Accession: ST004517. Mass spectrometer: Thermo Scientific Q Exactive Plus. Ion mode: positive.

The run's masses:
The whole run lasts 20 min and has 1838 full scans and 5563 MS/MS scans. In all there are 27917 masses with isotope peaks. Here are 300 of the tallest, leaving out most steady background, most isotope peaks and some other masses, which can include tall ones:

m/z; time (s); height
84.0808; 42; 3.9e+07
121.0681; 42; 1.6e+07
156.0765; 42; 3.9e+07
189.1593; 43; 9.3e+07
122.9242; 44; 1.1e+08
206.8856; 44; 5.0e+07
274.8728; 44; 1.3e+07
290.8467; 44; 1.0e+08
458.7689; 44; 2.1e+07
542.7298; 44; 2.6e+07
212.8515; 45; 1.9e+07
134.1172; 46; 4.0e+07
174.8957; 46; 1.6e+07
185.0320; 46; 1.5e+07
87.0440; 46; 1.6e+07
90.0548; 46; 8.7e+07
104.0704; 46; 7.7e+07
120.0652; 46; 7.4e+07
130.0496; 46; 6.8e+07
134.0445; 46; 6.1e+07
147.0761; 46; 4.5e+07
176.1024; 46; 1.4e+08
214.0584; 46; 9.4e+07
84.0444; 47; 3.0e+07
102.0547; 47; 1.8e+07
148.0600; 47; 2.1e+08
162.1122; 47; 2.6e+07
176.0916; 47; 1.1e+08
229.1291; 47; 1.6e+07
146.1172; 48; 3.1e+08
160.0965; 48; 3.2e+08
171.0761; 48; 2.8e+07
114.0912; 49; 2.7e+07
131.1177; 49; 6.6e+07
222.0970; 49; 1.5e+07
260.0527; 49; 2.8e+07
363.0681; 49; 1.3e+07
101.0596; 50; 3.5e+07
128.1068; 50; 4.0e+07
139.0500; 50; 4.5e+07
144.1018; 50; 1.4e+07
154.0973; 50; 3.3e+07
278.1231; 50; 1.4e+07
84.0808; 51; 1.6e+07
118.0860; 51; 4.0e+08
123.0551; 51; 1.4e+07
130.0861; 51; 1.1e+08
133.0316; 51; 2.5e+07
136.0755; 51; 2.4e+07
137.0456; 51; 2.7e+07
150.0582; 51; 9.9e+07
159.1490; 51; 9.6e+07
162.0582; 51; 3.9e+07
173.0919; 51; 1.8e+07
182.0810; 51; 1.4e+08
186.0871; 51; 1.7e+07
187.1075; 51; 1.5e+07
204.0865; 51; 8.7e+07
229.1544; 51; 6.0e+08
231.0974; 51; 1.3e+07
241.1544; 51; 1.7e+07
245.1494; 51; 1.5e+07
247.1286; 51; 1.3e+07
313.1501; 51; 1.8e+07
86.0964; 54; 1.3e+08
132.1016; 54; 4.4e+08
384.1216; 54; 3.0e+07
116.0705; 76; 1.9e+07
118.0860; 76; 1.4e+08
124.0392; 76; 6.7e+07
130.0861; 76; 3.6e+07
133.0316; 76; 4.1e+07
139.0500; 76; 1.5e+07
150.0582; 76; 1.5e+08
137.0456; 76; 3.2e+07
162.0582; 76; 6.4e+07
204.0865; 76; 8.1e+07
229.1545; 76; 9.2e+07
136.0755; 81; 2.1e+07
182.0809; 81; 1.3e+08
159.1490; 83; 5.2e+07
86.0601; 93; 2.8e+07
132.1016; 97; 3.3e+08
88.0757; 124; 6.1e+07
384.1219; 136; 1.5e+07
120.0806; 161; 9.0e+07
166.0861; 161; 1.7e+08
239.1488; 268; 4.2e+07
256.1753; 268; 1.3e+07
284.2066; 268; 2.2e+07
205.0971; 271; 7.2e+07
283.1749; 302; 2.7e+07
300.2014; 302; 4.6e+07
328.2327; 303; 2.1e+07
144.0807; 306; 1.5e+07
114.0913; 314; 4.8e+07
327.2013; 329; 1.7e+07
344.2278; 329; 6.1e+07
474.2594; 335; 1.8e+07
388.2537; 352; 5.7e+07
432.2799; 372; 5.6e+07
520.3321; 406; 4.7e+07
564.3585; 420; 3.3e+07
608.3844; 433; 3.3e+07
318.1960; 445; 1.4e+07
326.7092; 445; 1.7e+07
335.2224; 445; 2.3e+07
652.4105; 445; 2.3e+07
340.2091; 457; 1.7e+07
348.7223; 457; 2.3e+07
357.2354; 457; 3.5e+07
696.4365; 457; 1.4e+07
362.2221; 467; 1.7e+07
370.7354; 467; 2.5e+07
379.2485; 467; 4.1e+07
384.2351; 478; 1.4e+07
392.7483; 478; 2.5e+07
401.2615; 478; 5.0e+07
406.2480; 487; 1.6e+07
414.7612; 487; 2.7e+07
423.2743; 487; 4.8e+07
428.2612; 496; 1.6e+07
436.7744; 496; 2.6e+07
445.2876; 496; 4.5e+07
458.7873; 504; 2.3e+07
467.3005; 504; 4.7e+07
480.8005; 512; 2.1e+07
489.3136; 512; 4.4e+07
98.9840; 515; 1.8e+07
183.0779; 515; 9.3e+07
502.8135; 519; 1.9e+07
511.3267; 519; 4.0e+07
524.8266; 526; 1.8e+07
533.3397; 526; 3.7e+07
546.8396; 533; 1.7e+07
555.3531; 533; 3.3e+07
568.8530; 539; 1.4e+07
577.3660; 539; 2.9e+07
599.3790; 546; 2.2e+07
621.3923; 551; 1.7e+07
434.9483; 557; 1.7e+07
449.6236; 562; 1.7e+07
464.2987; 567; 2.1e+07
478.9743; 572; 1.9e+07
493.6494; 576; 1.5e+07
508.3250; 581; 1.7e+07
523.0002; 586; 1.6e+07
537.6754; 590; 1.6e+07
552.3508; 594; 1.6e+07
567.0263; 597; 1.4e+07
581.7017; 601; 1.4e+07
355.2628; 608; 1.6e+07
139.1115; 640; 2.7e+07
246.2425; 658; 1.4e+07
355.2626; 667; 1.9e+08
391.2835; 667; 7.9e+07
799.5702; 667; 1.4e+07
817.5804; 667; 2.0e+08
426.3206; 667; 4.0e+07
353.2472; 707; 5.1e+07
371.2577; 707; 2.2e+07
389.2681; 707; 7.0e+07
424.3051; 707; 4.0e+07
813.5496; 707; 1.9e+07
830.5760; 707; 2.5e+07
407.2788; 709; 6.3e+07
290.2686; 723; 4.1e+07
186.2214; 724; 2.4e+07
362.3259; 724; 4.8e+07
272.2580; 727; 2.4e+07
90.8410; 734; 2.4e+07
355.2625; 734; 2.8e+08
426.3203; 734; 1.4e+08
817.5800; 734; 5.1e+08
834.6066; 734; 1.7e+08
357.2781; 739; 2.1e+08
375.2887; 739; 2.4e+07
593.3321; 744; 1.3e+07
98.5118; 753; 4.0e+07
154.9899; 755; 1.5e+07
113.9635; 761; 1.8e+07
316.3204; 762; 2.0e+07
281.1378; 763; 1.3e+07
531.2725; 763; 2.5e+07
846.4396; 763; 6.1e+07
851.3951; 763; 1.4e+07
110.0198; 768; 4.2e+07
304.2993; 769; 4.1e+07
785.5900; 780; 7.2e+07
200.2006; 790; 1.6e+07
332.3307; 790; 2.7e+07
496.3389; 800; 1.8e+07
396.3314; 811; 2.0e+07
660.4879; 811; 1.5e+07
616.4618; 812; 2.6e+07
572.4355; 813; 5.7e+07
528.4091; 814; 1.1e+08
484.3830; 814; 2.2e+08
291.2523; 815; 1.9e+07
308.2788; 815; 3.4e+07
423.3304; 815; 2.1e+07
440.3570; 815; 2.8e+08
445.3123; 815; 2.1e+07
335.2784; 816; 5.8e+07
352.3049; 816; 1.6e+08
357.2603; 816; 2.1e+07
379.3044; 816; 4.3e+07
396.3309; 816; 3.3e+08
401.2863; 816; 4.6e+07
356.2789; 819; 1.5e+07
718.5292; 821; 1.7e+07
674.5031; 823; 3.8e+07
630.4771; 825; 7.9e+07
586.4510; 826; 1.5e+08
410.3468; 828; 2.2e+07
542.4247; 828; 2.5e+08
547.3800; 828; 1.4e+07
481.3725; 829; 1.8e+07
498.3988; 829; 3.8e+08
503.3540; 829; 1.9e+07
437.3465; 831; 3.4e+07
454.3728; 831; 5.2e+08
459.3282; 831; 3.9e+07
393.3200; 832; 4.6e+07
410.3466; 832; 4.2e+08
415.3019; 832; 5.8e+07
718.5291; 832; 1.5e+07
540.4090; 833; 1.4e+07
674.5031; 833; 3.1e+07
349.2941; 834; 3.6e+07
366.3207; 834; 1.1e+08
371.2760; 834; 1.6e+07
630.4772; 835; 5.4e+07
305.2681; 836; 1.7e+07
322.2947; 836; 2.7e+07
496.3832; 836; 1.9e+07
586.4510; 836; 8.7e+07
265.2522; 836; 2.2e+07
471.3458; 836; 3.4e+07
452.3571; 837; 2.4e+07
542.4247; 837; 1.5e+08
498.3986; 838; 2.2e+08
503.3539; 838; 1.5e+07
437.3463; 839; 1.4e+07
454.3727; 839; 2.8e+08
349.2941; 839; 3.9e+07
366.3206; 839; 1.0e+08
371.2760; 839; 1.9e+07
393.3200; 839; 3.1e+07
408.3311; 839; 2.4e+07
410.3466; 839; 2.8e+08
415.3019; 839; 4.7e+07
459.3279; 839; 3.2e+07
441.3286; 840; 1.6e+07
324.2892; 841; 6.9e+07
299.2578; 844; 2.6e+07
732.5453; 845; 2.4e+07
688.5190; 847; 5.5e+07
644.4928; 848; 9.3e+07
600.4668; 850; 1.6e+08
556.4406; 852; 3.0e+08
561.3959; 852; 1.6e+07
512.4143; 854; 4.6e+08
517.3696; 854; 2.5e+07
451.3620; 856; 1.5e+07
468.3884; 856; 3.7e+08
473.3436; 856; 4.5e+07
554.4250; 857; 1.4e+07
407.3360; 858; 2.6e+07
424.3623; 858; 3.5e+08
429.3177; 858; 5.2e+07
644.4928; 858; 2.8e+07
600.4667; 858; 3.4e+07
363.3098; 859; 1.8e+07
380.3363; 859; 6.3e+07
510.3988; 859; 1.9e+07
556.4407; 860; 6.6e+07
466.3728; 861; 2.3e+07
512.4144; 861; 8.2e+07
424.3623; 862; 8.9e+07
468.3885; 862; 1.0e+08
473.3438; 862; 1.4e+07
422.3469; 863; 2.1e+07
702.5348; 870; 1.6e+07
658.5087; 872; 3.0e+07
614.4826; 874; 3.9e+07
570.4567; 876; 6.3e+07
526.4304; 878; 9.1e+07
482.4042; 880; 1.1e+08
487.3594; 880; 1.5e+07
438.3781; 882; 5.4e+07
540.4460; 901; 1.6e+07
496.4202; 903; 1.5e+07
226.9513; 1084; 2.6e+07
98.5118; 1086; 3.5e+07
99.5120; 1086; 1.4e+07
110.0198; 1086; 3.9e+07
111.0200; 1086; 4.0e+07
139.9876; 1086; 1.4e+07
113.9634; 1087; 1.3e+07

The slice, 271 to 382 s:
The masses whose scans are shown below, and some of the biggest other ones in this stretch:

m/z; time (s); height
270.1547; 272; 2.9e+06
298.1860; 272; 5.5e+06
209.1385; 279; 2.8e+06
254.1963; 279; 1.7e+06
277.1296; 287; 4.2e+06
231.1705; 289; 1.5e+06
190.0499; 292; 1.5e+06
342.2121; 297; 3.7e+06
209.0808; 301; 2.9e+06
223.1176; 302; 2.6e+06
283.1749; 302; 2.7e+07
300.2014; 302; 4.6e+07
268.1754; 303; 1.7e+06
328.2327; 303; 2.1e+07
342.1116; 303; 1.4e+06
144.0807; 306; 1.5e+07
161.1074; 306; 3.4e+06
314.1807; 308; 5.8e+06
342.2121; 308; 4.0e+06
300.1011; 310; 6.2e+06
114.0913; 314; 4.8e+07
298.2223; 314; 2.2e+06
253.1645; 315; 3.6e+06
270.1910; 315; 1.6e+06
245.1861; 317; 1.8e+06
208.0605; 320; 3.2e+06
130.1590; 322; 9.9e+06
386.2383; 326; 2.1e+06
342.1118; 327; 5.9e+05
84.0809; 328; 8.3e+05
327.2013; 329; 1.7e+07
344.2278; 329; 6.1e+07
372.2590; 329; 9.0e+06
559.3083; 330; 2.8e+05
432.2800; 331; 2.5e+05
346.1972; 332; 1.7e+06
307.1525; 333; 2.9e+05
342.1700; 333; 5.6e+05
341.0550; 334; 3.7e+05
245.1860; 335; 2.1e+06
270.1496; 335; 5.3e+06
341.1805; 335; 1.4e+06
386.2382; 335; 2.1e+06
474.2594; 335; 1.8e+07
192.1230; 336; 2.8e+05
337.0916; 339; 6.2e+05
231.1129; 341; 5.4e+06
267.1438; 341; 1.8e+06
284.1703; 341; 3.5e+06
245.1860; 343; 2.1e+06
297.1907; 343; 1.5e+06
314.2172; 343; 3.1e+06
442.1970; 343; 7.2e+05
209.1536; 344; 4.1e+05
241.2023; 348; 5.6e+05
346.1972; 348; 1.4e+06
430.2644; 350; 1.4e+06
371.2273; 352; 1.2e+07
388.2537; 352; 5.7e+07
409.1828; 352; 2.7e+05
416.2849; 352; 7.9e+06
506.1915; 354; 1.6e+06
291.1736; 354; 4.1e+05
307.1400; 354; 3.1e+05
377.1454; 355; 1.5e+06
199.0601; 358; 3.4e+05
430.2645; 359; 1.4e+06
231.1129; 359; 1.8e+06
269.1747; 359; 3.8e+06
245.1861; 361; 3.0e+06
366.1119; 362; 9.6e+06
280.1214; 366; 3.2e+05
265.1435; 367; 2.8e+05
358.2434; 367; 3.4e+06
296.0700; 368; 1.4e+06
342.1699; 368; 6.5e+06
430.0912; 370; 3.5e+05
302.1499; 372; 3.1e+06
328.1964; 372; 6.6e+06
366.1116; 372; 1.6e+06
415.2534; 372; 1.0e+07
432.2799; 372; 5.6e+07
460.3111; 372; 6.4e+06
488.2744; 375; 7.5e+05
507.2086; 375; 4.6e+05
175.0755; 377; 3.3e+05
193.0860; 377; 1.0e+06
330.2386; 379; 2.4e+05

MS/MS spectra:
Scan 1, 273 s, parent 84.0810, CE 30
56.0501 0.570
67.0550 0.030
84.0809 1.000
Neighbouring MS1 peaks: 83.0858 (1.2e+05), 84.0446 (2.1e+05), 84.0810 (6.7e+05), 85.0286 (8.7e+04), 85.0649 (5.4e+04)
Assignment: Ion formula C5H10N+; adduct and structure open. Estimated probability 0.91.
Assigned peaks:
56.0501 C3H6N+ (loss of C2H4)
67.0550 C5H7+ (loss of NH3)
84.0809 C5H10N+ (precursor)
Candidates for C5H9N [M+H]+, with the chance of each:
Pentanenitrile, CCCCC#N, p=0.23
2-methyl-3-methylideneazetidine, C=C1CNC1C, p=0.04
something else, p=0.73

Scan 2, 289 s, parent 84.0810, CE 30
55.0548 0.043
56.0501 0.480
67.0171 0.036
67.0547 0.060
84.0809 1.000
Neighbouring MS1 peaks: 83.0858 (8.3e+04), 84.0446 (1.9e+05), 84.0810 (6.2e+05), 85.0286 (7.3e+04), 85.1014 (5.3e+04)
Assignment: Ion formula C5H10N+; adduct and structure open. Estimated probability 1.00.
Assigned peaks:
55.0548 C4H7+ (loss of CH3N)
56.0501 C3H6N+ (loss of C2H4)
67.0547 C5H7+ (loss of NH3)
84.0809 C5H10N+ (precursor)
Candidates, with the chance of each:
Prolinol, OCC1CCCN1 as [M+H-H2O]+, p=0.11
piperidin-3-ol, OC1CCCNC1 as [M+H-H2O]+, p=0.10
Tetrahydropyridine, C1=CNCCC1 as [M+H]+, p=0.05
something else, p=0.74

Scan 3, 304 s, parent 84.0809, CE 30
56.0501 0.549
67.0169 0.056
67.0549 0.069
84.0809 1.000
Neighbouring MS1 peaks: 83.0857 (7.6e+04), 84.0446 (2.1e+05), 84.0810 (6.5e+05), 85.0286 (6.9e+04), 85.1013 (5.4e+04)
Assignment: Ion C5H10N+, likely [M+H]+ of C5H9N; structure open. Estimated probability 0.86.
Assigned peaks:
56.0501 C3H6N+ (loss of C2H4)
67.0549 C5H7+ (loss of NH3)
84.0809 C5H10N+ (precursor)
Candidates, with the chance of each:
Pentanenitrile, CCCCC#N as [M+H]+, p=0.08
Prolinol, OCC1CCCN1 as [M+H-H2O]+, p=0.03
something else, p=0.89

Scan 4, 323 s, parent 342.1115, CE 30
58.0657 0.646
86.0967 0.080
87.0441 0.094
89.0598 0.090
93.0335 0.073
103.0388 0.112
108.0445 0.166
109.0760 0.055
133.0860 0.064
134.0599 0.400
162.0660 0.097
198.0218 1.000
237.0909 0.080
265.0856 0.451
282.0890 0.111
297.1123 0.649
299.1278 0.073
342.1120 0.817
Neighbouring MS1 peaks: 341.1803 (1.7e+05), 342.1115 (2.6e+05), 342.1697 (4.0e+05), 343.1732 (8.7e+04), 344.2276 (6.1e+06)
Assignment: Ion formula probably C14H20N3O5S+. Estimated probability 0.56. The spectrum may be mixed.
Assigned peaks:
58.0657 C3H8N+
86.0967 C5H12N+
87.0441 C4H7O2+
89.0598 C4H9O2+
93.0335 C6H5O+
103.0388 C4H7O3+
108.0445 C6H6NO+
109.0760 C6H9N2+
133.0860 C6H13O3+
134.0599 C8H8NO+
162.0660 C8H8N3O+
198.0218 C8H8NO3S+
237.0909 C8H17N2O4S+
265.0856 C9H17N2O5S+ (loss of C5H3N)
342.1120 C14H20N3O5S+ (precursor)

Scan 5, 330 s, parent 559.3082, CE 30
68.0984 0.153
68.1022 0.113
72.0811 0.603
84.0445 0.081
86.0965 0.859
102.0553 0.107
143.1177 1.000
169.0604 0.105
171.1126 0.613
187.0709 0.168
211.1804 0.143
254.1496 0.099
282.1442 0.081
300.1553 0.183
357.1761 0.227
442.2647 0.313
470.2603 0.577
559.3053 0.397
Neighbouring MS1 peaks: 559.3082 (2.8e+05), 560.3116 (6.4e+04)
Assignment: Ion C24H43N6O9+, likely [M+H]+ of C24H42N6O9; structure open. Estimated probability 0.89.
Assigned peaks:
72.0811 C4H10N+
84.0445 C4H6NO+
86.0965 C5H12N+
102.0553 C4H8NO2+
143.1177 C7H15N2O+
169.0604 C7H9N2O3+
171.1126 C8H15N2O2+
187.0709 C7H11N2O4+
211.1804 C12H23N2O+
254.1496 C12H20N3O3+
282.1442 C13H20N3O4+
300.1553 C13H22N3O5+
357.1761 C15H25N4O6+
442.2647 C20H36N5O6+
470.2603 C21H36N5O7+ (loss of C3H7NO2)
559.3053 C24H43N6O9+ (precursor)

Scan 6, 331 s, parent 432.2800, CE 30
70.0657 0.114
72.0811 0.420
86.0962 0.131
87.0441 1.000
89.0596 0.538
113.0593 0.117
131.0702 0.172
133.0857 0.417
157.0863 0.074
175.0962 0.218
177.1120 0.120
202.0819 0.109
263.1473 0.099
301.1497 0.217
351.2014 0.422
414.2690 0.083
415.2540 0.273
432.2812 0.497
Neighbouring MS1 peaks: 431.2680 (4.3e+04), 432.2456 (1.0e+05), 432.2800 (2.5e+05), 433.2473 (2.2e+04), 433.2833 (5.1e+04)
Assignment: Ion formula C18H42NO10+; adduct and structure open. Estimated probability 0.93.
Assigned peaks:
87.0441 C4H7O2+
89.0596 C4H9O2+
113.0593 C6H9O2+
131.0702 C6H11O3+
133.0857 C6H13O3+
157.0863 C8H13O3+
175.0962 C8H15O4+
177.1120 C8H17O4+
301.1497 C11H25O9+
351.2014 C16H31O8+
414.2690 C18H40NO9+ (loss of H2O)
415.2540 C18H39O10+ (loss of NH3)
432.2812 C18H42NO10+ (precursor)

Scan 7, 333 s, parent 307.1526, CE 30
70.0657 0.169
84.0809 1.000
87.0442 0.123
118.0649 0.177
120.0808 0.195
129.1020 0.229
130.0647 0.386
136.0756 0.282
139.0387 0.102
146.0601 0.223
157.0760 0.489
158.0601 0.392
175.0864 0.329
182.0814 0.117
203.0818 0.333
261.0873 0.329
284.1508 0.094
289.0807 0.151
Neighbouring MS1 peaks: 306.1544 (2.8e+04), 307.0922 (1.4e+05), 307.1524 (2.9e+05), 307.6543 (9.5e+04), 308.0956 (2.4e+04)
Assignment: Small ions: 157.0760 C10H9N2+, 139.0387 C7H7O3+, 136.0756 C8H10NO+, 130.0647 C9H8N+, 129.1020 C6H13N2O+, 120.0808 C8H10N+, 118.0649 C8H8N+, 87.0442 C4H7O2+, 84.0809 C5H10N+, 70.0657 C4H8N+. No formula scored well. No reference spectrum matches.

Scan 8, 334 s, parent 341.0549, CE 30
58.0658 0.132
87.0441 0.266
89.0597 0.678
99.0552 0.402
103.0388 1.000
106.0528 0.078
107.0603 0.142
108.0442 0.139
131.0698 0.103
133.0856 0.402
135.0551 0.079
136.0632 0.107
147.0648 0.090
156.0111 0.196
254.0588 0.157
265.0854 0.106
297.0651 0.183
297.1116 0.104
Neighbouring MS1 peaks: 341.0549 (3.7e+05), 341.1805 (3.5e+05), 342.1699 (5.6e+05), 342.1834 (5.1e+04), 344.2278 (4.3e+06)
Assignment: Mass differences fit CO2 to 297.0651. Formula candidates: C12H13N4O6S+ 0.77. The first would be C12H12N4O6S as [M+H]+. Assuming C12H13N4O6S+: fragments: 297.0651 C11H13N4O4S+, 254.0588 C10H12N3O3S+, 156.0111 C6H6NO2S+, 135.0551 C7H7N2O+, 108.0442 C6H6NO+, 107.0603 C6H7N2+, 103.0388 C4H7O3+, 99.0552 C4H7N2O+, 89.0597 C4H9O2+, 87.0441 C4H7O2+, 58.0658 C3H8N+. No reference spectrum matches.

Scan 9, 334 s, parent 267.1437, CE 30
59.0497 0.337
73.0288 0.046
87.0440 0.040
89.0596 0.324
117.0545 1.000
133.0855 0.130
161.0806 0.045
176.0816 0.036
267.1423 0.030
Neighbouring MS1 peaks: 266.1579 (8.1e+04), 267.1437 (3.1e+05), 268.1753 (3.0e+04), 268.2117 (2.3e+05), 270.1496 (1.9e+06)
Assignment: Ion C11H23O7+, likely [M+H]+ of C11H22O7; structure open. Estimated probability 0.99. Likely class: Carboxylic acids and derivatives.
Assigned peaks:
59.0497 C3H7O+
73.0288 C3H5O2+
89.0596 C4H9O2+
117.0545 C5H9O3+
133.0855 C6H13O3+
161.0806 C7H13O4+
267.1423 C11H23O7+ (precursor)
Candidates for C11H22O7 [M+H]+, with the chance of each:
COC(=O)COCCOCCOCCOCCO, p=0.26
something else, p=0.74

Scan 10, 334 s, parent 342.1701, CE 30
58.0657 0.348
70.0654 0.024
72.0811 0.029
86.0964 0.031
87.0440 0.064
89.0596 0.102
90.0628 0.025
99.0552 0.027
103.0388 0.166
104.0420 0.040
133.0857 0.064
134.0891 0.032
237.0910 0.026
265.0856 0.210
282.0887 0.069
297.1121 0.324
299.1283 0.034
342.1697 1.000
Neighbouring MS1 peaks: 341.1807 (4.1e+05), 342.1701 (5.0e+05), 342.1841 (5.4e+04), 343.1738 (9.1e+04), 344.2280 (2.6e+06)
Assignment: Ion C20H24NO4+, likely [M]+ of C20H24NO4; structure open. Estimated probability 0.94.
Assigned peaks:
58.0657 C3H8N+
70.0654 C4H8N+
72.0811 C4H10N+
86.0964 C5H12N+
87.0440 C4H7O2+
103.0388 C4H7O3+
237.0910 C16H13O2+
265.0856 C17H13O3+
282.0887 C17H14O4+•
297.1121 C18H17O4+ (loss of C2H7N)
299.1283 C18H19O4+ (loss of C2H5N)
342.1697 C20H24NO4+ (precursor)
Candidates, with the chance of each:
Magnoflorine, COc1cc2c3c(c1[O-])-c1c(ccc(OC)c1O)CC3[N+](C)(C)CC2 as [M+H]+, p=0.10
COc1cc2c(cc1O)CC1c3c(cc(O)c(OC)c3-2)CC[N+]1(C)C as [M]+, p=0.04
something else, p=0.86

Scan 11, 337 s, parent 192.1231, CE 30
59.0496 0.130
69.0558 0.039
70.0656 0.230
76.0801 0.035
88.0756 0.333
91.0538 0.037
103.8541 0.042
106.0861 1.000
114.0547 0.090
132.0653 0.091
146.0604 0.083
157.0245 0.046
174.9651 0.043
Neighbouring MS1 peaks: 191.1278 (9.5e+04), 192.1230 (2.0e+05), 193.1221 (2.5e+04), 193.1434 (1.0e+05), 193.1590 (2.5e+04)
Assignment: Ion C8H18NO4+, likely [M+H]+ of C8H17NO4; structure open. Estimated probability 0.92.
Assigned peaks:
59.0496 C3H7O+
70.0656 C4H8N+
88.0756 C4H10NO+
106.0861 C4H12NO2+ (loss of C4H6O2)
114.0547 C5H8NO2+
132.0653 C5H10NO3+ (loss of C3H8O)

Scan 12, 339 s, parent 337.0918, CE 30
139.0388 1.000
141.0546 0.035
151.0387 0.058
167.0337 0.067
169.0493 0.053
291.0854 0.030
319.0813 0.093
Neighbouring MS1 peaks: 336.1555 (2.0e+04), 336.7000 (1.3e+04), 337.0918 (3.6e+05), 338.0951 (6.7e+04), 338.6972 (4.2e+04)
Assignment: Ion formula C16H17O8+; adduct and structure open. Estimated probability 0.97.
Assigned peaks:
139.0388 C7H7O3+
151.0387 C8H7O3+
167.0337 C8H7O4+
169.0493 C8H9O4+
319.0813 C16H15O7+ (loss of H2O)

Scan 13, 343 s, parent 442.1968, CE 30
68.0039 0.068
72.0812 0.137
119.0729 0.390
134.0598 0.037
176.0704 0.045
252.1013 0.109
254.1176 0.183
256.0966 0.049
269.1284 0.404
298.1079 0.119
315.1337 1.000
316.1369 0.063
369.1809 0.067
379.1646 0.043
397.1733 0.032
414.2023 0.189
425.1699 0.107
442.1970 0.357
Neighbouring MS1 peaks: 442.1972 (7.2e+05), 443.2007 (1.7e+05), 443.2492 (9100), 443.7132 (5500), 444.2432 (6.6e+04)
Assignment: Ion C23H28N3O6+, likely [M+H]+ of C23H27N3O6; structure open. Estimated probability 0.98. Likely class: Carboxylic acids and derivatives.
Assigned peaks:
72.0812 C4H10N+
119.0729 C8H9N+•
176.0704 C10H10NO2+
252.1013 C16H14NO2+
254.1176 C16H16NO2+
256.0966 C15H14NO3+
269.1284 C16H17N2O2+
298.1079 C17H16NO4+
315.1337 C17H19N2O4+
369.1809 C21H25N2O4+ (loss of C2H3NO2)
379.1646 C22H23N2O4+ (loss of CH5NO2)
414.2023 C22H28N3O5+ (loss of CO)
425.1699 C23H25N2O6+ (loss of NH3)
442.1970 C23H28N3O6+ (precursor)
Candidates for C23H27N3O6 [M+H]+, with the chance of each:
CC(C)C1NC(=O)C(N)Cc2ccc(O)c(c2)Oc2ccc(cc2)CC(C(=O)O)NC1=O (in silico), p=0.17
something else, p=0.83

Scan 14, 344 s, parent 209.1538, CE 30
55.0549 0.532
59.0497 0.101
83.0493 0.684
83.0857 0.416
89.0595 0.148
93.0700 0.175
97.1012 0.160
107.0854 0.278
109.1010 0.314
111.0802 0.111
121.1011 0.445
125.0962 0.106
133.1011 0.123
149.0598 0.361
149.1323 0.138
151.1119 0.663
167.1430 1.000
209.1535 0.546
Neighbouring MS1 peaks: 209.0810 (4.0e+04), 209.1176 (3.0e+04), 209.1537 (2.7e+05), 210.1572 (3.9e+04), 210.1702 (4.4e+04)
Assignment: Ion formula C13H21O2+; adduct and structure open. Estimated probability 1.00.
Assigned peaks:
55.0549 C4H7+
59.0497 C3H7O+
83.0493 C5H7O+
83.0857 C6H11+
93.0700 C7H9+
97.1012 C7H13+
107.0854 C8H11+
109.1010 C8H13+
111.0802 C7H11O+ (loss of C6H10O)
121.1011 C9H13+ (loss of C4H8O2)
125.0962 C8H13O+ (loss of C5H8O)
133.1011 C10H13+ (loss of C3H8O2)
149.1323 C11H17+ (loss of C2H4O2)
151.1119 C10H15O+ (loss of C3H6O)
167.1430 C11H19O+ (loss of C2H2O)
209.1535 C13H21O2+ (precursor)

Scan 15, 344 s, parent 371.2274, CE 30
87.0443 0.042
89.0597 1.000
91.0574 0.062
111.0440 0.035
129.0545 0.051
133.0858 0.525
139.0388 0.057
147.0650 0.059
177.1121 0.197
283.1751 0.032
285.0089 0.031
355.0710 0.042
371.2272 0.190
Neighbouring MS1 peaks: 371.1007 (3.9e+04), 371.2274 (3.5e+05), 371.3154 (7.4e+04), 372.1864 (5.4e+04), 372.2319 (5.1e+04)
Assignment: Ion formula C16H35O9+; adduct and structure open. Estimated probability 0.99. Likely class: Organooxygen compounds.
Assigned peaks:
87.0443 C4H7O2+
89.0597 C4H9O2+
129.0545 C6H9O3+
133.0858 C6H13O3+
139.0388 C7H7O3+
147.0650 C6H11O4+
177.1121 C8H17O4+
371.2272 C16H35O9+ (precursor)

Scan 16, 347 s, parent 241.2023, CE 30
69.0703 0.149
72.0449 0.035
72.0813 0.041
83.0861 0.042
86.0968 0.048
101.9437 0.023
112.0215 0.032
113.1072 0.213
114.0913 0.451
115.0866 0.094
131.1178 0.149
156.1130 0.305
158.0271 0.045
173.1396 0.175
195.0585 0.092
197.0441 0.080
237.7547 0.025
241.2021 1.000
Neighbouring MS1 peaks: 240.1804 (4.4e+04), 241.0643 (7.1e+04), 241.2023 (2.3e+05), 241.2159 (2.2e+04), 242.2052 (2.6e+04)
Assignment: Ion C12H25N4O+, likely [M+H]+ of C12H24N4O; structure open. Estimated probability 0.96.
Assigned peaks:
69.0703 C5H9+
72.0449 C3H6NO+
72.0813 C4H10N+
83.0861 C6H11+
86.0968 C5H12N+
113.1072 C6H13N2+
114.0913 C6H12NO+
115.0866 C5H11N2O+
131.1178 C6H15N2O+
156.1130 C7H14N3O+ (loss of C5H11N)
173.1396 C7H17N4O+ (loss of C5H8)
241.2021 C12H25N4O+ (precursor)
Candidates for C12H24N4O [M+H]+, with the chance of each:
CC(=O)NCCCCNC(N)=NCC=C(C)C, p=0.29
CC(=O)NCCCCN(CC=C(C)C)C(=N)N, p=0.24
something else, p=0.47

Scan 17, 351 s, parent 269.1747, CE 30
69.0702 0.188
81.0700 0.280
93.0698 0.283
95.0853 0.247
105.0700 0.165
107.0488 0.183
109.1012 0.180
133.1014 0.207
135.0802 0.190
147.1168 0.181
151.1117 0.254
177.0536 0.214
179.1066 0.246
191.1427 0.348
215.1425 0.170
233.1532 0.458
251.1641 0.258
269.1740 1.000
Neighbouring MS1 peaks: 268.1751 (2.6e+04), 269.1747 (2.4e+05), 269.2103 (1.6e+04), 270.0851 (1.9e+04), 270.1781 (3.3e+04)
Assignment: Ion formula C15H25O4+; adduct and structure open. Estimated probability 1.00.
Assigned peaks:
69.0702 C5H9+
81.0700 C6H9+
93.0698 C7H9+
95.0853 C7H11+
105.0700 C8H9+
107.0488 C7H7O+
109.1012 C8H13+
133.1014 C10H13+
135.0802 C9H11O+
147.1168 C11H15+
151.1117 C10H15O+
179.1066 C11H15O2+ (loss of C4H10O2)
191.1427 C13H19O+ (loss of C2H6O3)
215.1425 C15H19O+ (loss of 3 H2O)
233.1532 C15H21O2+ (loss of 2 H2O)
251.1641 C15H23O3+ (loss of H2O)
269.1740 C15H25O4+ (precursor)

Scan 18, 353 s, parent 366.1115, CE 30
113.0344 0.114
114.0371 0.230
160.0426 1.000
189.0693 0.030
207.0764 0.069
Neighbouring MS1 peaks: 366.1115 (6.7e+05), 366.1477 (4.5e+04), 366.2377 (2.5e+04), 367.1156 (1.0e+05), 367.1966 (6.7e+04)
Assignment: Ion C16H20N3O5S+, likely [M+H]+ of C16H19N3O5S; structure open. Estimated probability 0.99.
Assigned peaks:
113.0344 C4H5N2O2+
114.0371 C5H8NS+
160.0426 C6H10NO2S+
207.0764 C10H11N2O3+
Candidates for C16H19N3O5S [M+H]+, with the chance of each:
amoxicillin diketopiperazine, CC1(C)SC(C2NC(=O)C(c3ccc(O)cc3)NC2=O)NC1C(=O)O, p=0.18
something else, p=0.82

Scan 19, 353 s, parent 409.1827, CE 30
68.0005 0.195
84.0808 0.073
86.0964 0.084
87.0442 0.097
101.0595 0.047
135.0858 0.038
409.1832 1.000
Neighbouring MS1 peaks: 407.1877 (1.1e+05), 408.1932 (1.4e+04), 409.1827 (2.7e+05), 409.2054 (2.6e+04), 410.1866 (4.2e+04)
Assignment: Elutes with scan 15, and the two masses fit one molecule, C16H34O9, as [M+H]+ there and [M+K]+ here. Without that clue: Small ions: 101.0595 C5H9O2+, 87.0442 C4H7O2+, 86.0964 C5H12N+, 84.0808 C5H10N+. No formula scored well. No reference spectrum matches.

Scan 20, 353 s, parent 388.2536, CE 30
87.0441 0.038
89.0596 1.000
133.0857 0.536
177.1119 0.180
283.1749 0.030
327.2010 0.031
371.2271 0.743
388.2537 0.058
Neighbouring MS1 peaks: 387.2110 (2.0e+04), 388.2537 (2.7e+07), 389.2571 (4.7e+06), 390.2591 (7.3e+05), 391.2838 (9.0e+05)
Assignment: Comes out with scan 15, and together they fit one molecule, C16H34O9, as [M+H]+ there and [M+NH4]+ here. [M+NH4]+ of C16H34O9: Octaethylene glycol, OCCOCCOCCOCCOCCOCCOCCOCCO. Estimated probability 0.92. Likely class: Organooxygen compounds.
Assigned peaks:
89.0596 C4H9O2+ (piece *CCOCCO)
133.0857 C6H13O3+ (piece *CCOCCOCCO)
177.1119 C8H17O4+ (piece *CCOCCOCCOCCO)
371.2271 C16H35O9+ (loss of NH3)
388.2537 C16H38NO9+ (precursor)
Candidates for C16H34O9 [M+NH4]+, with the chance of each:
Octaethylene glycol, OCCOCCOCCOCCOCCOCCOCCOCCO, p=0.92
something else, p=0.08

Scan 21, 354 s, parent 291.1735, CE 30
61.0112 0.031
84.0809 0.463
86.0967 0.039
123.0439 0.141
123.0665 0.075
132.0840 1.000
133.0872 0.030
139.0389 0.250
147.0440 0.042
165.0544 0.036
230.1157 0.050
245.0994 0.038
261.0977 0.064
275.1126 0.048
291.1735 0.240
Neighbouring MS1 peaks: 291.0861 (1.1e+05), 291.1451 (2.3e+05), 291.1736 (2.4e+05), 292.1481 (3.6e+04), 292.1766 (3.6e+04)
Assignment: Ion C13H27N2O3S+, likely [M+H]+ of C13H26N2O3S; structure open. Estimated probability 0.95.
Assigned peaks:
84.0809 C5H10N+
123.0439 C7H7O2+
132.0840 C6H14NS+
139.0389 C7H7O3+
147.0440 C9H7O2+
291.1735 C13H27N2O3S+ (precursor)

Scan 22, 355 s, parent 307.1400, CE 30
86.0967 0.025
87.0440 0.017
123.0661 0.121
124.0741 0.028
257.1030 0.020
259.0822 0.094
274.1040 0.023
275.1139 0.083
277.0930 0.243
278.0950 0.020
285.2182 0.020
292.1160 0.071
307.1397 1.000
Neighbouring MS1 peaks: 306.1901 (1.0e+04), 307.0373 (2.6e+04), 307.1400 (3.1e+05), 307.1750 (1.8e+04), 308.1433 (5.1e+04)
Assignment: Ion formula C13H24NO5S+; adduct and structure open. The selected precursor is its M+1 isotope peak.

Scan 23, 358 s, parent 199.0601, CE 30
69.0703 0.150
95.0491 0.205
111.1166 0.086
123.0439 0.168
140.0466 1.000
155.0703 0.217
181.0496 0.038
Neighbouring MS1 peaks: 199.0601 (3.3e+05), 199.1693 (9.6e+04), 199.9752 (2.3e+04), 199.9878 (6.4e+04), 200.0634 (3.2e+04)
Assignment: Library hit: Syringic acid; C9H10O5; [M+H]+; O(C)c1cc(C(=O)O)cc(OC)c1O.
Assigned peaks:
95.0491 C6H7O+
123.0439 C7H7O2+ (loss of C2H4O3)
140.0466 C7H8O3+•
155.0703 C8H11O3+ (loss of CO2)
181.0496 C9H9O4+ (loss of H2O)

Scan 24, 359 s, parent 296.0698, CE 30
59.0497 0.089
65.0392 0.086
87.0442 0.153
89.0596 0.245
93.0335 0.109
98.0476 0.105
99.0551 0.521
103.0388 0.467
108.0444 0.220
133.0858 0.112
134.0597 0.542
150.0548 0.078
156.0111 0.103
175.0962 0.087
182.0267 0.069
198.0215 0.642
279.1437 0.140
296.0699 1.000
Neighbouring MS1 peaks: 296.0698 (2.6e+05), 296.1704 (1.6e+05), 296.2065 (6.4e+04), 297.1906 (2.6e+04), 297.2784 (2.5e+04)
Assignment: Likely Acetyl-sulfamethoxazole, CC(=O)Nc1ccc(S(=O)(=O)Nc2cc(C)on2)cc1 (C12H13N3O4S, [M+H]+). Estimated probability 0.80.
Assigned peaks:
59.0497 C3H7O+
65.0392 C5H5+
87.0442 C4H7O2+
89.0596 C4H9O2+
93.0335 C6H5O+
99.0551 C4H7N2O+ (piece *Nc1cc(C)on1)
103.0388 C4H7O3+
108.0444 C6H6NO+
134.0597 C8H8NO+ (piece *c1ccc(NC(C)=O)cc1)
150.0548 C8H8NO2+
156.0111 C6H6NO2S+
182.0267 C8H8NO2S+
198.0215 C8H8NO3S+ (piece *S(=O)(=O)c1ccc(NC(C)=O)cc1)
296.0699 C12H14N3O4S+ (precursor)
Candidates for C12H13N3O4S [M+H]+, with the chance of each:
Acetyl-sulfamethoxazole, CC(=O)Nc1ccc(S(=O)(=O)Nc2cc(C)on2)cc1, p=0.80
CC(=O)Nc1ccc(S(=O)(=O)Nc2nc(C)co2)cc1 (in silico), p=0.03
something else, p=0.17

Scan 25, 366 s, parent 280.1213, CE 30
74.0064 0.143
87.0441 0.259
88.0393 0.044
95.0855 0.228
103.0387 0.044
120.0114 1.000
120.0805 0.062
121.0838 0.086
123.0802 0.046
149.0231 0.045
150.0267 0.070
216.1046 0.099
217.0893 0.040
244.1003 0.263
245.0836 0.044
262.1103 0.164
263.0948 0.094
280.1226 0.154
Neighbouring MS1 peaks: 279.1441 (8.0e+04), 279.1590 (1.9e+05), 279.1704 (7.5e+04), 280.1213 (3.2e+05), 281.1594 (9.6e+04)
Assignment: Ion C11H22NO5S+, likely [M+H]+ of C11H21NO5S; structure open. Estimated probability 0.96.
Assigned peaks:
74.0064 C2H4NS+
87.0441 C4H7O2+
88.0393 C3H6NO2+
95.0855 C7H11+
103.0387 C4H7O3+
120.0114 C3H6NO2S+
120.0805 C8H10N+
123.0802 C8H11O+
149.0231 C8H5O3+
216.1046 C10H18NO2S+ (loss of CH2O2 + H2O)
244.1003 C11H18NO3S+ (loss of 2 H2O)
245.0836 C11H17O4S+ (loss of H2O + NH3)
262.1103 C11H20NO4S+ (loss of H2O)
263.0948 C11H19O5S+ (loss of NH3)
280.1226 C11H22NO5S+ (precursor)
Candidates for C11H21NO5S [M+H]+, with the chance of each:
CCCCCC(O)C(SCC(N)C(=O)O)C(=O)O (in silico), p=0.15
something else, p=0.85

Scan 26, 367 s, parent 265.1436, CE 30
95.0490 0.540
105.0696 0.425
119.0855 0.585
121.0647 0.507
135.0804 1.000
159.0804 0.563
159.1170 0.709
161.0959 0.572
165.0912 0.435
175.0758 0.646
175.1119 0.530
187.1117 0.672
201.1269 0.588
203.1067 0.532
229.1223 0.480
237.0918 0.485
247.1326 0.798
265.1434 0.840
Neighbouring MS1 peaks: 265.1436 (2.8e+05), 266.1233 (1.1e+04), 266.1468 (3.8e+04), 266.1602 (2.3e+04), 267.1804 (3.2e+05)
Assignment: Ion C15H21O4+, likely [M+H]+ of C15H20O4; structure open. Estimated probability 0.97.
Assigned peaks:
95.0490 C6H7O+
105.0696 C8H9+
119.0855 C9H11+
121.0647 C8H9O+
135.0804 C9H11O+
159.0804 C11H11O+
159.1170 C12H15+
161.0959 C11H13O+
165.0912 C10H13O2+
175.0758 C11H11O2+ (loss of C4H10O2)
175.1119 C12H15O+ (loss of C3H6O3)
187.1117 C13H15O+ (loss of C2H6O3)
201.1269 C14H17O+ (loss of CH2O2 + H2O)
203.1067 C13H15O2+ (loss of C2H6O2)
229.1223 C15H17O2+ (loss of 2 H2O)
247.1326 C15H19O3+ (loss of H2O)
265.1434 C15H21O4+ (precursor)

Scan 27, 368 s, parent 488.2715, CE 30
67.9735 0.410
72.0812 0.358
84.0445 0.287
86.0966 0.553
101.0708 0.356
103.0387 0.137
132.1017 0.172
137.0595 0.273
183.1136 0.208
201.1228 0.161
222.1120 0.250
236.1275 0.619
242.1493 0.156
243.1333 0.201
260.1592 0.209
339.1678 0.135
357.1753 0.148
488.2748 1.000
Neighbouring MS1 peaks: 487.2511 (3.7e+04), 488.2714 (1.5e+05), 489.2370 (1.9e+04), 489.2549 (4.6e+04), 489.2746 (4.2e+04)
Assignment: Small ions: 132.1017 C6H14NO2+, 103.0387 C4H7O3+, 101.0708 C4H9N2O+, 86.0966 C5H12N+, 84.0445 C4H6NO+, 72.0812 C4H10N+. No formula scored well. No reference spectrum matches.

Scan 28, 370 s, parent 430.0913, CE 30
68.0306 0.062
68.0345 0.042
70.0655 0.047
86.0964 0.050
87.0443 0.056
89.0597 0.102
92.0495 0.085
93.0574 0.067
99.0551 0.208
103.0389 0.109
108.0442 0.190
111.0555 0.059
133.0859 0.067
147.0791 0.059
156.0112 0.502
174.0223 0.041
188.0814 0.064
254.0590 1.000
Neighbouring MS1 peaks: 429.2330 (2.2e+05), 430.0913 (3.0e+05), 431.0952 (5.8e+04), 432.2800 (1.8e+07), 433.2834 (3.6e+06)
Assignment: Likely Cc1cc(N(C2OC(C(=O)O)C(O)C(O)C2O)S(=O)(=O)c2ccc(N)cc2)no1 (C16H19N3O9S, [M+H]+). Estimated probability 0.70.
Assigned peaks:
70.0655 C4H8N+
86.0964 C5H12N+
87.0443 C4H7O2+
89.0597 C4H9O2+
92.0495 C6H6N+ (piece *c1ccc(N)cc1)
99.0551 C4H7N2O+
103.0389 C4H7O3+
108.0442 C6H6NO+
111.0555 C5H7N2O+
133.0859 C6H13O3+
156.0112 C6H6NO2S+ (piece *S(=O)(=O)c1ccc(N)cc1)
174.0223 C6H8NO3S+
188.0814 C10H10N3O+
254.0590 C10H12N3O3S+ (piece *N(c1cc(C)on1)S(=O)(=O)c1ccc(N)cc1)
Candidates for C16H19N3O9S [M+H]+, with the chance of each:
Cc1cc(N(C2OC(C(=O)O)C(O)C(O)C2O)S(=O)(=O)c2ccc(N)cc2)no1, p=0.70
Cc1cc(N(C(=O)C2OC(O)C(O)C(O)C2O)S(=O)(=O)c2ccc(N)cc2)no1, p=0.04
something else, p=0.26

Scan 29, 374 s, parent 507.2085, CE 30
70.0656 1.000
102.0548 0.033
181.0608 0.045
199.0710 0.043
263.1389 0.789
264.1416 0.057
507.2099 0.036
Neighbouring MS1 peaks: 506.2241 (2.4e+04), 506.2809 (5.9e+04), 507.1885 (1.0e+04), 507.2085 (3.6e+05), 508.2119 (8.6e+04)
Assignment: Ion formula C23H31N4O9+; adduct and structure open. Estimated probability 0.99.
Assigned peaks:
70.0656 C4H8N+
181.0608 C8H9N2O3+
199.0710 C8H11N2O4+
263.1389 C14H19N2O3+
507.2099 C23H31N4O9+ (precursor)

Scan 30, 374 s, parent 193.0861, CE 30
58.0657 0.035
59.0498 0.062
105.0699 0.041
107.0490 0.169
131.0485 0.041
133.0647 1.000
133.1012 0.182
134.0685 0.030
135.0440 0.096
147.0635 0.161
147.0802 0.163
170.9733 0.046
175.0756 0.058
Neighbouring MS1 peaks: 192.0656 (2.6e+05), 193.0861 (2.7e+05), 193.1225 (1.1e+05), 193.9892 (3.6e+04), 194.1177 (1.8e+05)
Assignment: Ion formula C11H13O3+; adduct and structure open. Estimated probability 1.00.
Assigned peaks:
59.0498 C3H7O+
105.0699 C8H9+ (loss of C3H4O3)
107.0490 C7H7O+ (loss of C4H6O2)
131.0485 C9H7O+ (loss of C2H6O2)
133.0647 C9H9O+ (loss of C2H4O2)
135.0440 C8H7O2+ (loss of C3H6O)
147.0802 C10H11O+ (loss of CH2O2)
175.0756 C11H11O2+ (loss of H2O)

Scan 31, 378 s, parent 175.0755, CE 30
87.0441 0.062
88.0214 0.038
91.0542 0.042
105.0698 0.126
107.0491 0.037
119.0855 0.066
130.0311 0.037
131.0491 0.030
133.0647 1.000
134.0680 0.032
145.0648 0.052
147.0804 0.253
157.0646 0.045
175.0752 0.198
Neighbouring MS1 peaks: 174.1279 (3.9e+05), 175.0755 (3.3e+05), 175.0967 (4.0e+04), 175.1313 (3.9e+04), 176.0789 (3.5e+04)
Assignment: Ion formula C11H11O2+; adduct and structure open. May be an in-source fragment. Estimated probability 1.00.
Assigned peaks:
87.0441 C4H7O2+ (loss of C7H4)
91.0542 C7H7+ (loss of C4H4O2)
105.0698 C8H9+ (loss of C3H2O2)
119.0855 C9H11+ (loss of C2O2)
133.0647 C9H9O+ (loss of C2H2O)
145.0648 C10H9O+ (loss of CH2O)
147.0804 C10H11O+ (loss of CO)
157.0646 C11H9O+ (loss of H2O)
175.0752 C11H11O2+ (precursor)

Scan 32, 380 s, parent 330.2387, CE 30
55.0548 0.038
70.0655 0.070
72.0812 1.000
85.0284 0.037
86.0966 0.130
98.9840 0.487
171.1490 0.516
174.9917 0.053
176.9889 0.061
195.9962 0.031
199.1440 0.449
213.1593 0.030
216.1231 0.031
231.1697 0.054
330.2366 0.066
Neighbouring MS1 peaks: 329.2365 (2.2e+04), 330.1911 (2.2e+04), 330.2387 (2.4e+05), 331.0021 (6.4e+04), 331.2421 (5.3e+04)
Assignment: Ion C16H32N3O4+, likely [M+H]+ of C16H31N3O4; structure open. Estimated probability 0.97.
Assigned peaks:
70.0655 C4H8N+
72.0812 C4H10N+
86.0966 C5H12N+
171.1490 C9H19N2O+
199.1440 C10H19N2O2+
231.1697 C11H23N2O3+ (loss of C5H9NO)
330.2366 C16H32N3O4+ (precursor)
Candidates for C16H31N3O4 [M+H]+, with the chance of each:
Val-Val-Ile, CCC(C)C(NC(=O)C(NC(=O)C(N)C(C)C)C(C)C)C(=O)O, p=0.06
Val-Val-Leu, CC(C)CC(NC(=O)C(NC(=O)C(N)C(C)C)C(C)C)C(=O)O, p=0.04
something else, p=0.90

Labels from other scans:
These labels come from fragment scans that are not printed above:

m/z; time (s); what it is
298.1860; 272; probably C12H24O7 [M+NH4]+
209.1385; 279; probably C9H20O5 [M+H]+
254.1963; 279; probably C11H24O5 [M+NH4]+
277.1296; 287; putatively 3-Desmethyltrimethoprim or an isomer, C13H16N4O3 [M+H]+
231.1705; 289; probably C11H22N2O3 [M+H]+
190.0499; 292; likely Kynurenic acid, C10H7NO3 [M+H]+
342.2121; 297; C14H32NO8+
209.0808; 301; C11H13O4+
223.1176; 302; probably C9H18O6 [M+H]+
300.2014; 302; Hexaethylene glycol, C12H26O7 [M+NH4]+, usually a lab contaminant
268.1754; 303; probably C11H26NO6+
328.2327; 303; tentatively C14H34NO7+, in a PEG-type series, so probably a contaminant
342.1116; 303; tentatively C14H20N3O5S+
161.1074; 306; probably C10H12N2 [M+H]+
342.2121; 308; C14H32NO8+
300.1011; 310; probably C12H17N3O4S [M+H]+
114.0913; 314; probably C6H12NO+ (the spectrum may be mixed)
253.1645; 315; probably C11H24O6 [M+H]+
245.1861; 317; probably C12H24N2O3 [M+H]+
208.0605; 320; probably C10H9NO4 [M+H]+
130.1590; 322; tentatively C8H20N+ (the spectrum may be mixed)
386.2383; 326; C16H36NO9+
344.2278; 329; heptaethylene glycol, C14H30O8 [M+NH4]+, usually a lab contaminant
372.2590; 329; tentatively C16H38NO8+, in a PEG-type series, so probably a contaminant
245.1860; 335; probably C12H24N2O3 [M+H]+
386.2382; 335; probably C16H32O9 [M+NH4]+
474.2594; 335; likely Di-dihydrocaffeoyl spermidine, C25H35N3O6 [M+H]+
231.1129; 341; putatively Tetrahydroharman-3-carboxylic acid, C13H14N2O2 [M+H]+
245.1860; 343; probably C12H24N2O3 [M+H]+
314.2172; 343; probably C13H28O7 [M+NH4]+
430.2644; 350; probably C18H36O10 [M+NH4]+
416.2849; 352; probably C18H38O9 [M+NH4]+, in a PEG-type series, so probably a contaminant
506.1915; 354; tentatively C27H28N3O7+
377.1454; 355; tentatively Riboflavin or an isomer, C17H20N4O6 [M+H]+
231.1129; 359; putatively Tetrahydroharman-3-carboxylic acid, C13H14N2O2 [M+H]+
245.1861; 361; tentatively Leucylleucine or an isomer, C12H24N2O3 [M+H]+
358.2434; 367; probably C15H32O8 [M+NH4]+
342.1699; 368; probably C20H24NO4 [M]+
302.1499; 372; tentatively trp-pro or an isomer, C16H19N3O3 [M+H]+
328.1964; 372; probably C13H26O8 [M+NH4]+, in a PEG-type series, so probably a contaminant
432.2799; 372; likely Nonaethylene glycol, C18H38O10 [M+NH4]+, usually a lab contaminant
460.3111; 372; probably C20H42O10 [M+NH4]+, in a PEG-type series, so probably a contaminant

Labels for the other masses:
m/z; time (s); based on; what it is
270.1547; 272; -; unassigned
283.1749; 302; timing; probably [M+H]+ of the molecule that gives 300.2014 (Hexaethylene glycol), usually a lab contaminant
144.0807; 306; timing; probably [M+H-NH3]+ of the molecule that gives 161.1074 (C10H12N2)
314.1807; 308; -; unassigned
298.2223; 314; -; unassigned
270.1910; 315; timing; probably [M+NH4]+ of the molecule that gives 253.1645 (C11H24O6)
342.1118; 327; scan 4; tentatively C14H20N3O5S+ (the spectrum may be mixed)
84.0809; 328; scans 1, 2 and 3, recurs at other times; probably C5H9N [M+H]+ (perhaps background, or a peak's tail)
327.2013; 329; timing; probably [M+H]+ of the molecule that gives 344.2278 (heptaethylene glycol), usually a lab contaminant
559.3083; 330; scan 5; probably C24H42N6O9 [M+H]+
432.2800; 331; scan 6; C18H42NO10+
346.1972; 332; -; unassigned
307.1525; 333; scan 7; unassigned
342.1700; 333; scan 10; probably C20H24NO4 [M]+
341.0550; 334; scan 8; unassigned
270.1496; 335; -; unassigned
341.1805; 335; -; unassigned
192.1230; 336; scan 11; probably C8H17NO4 [M+H]+
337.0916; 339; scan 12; C16H17O8+
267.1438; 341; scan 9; probably C11H22O7 [M+H]+
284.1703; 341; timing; probably [M+NH4]+ of the molecule that gives 267.1438 (C11H22O7)
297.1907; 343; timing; probably [M+H]+ of the molecule that gives 314.2172 (C13H28O7)
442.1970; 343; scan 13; probably C23H27N3O6 [M+H]+
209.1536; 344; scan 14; C13H21O2+
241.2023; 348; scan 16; probably C12H24N4O [M+H]+
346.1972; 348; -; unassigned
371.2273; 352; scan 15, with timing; probably [M+H]+ of the molecule that gives 388.2537 (Octaethylene glycol), usually a lab contaminant
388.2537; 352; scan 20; Octaethylene glycol, C16H34O9 [M+NH4]+, usually a lab contaminant
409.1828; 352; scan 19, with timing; probably [M+K]+ of the molecule that gives 388.2537 (Octaethylene glycol), usually a lab contaminant
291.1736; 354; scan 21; probably C13H26N2O3S [M+H]+
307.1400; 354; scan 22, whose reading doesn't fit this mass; unassigned
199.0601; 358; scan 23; putatively Syringic acid, C9H10O5 [M+H]+
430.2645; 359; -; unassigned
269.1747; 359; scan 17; C15H25O4+
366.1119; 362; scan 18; probably C16H19N3O5S [M+H]+
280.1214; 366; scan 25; probably C11H21NO5S [M+H]+
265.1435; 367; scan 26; probably C15H20O4 [M+H]+
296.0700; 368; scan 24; likely Acetyl-sulfamethoxazole, C12H13N3O4S [M+H]+
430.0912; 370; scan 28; likely Cc1cc(N(C2OC(C(=O)O)C(O)C(O)C2O)S(=O)(=O)c2ccc(N)cc2)no1, C16H19N3O9S [M+H]+
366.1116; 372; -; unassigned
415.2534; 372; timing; probably [M+H]+ of the molecule that gives 432.2799 (likely Nonaethylene glycol), usually a lab contaminant
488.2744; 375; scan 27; unassigned
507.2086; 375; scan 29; C23H31N4O9+
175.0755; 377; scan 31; C11H11O2+
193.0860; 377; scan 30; C11H13O3+
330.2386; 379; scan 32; probably C16H31N3O4 [M+H]+

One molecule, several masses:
- At 302 s, 2 masses probably come from one molecule, Hexaethylene glycol (C12H26O7), usually a lab contaminant: 300.2014 [M+NH4]+ and 283.1749 [M+H]+.
- At 306 s, 2 masses probably come from one molecule, C10H12N2: 161.1074 [M+H]+ and 144.0807 [M+H-NH3]+.
- At 315 s, 2 masses probably come from one molecule, C11H24O6: 253.1645 [M+H]+ and 270.1910 [M+NH4]+.
- At 329 s, 2 masses probably come from one molecule, heptaethylene glycol (C14H30O8), usually a lab contaminant: 344.2278 [M+NH4]+ and 327.2013 [M+H]+.
- At 341 s, 2 masses probably come from one molecule, C11H22O7: 267.1438 [M+H]+ and 284.1703 [M+NH4]+.
- At 343 s, 2 masses probably come from one molecule, C13H28O7: 314.2172 [M+NH4]+ and 297.1907 [M+H]+.
- At 352 s, 3 masses probably come from one molecule, Octaethylene glycol (C16H34O9), usually a lab contaminant: 388.2537 [M+NH4]+, 371.2273 [M+H]+ and 409.1828 [M+K]+.
- At 372 s, 2 masses probably come from one molecule, likely Nonaethylene glycol (C18H38O10), usually a lab contaminant: 432.2799 [M+NH4]+ and 415.2534 [M+H]+.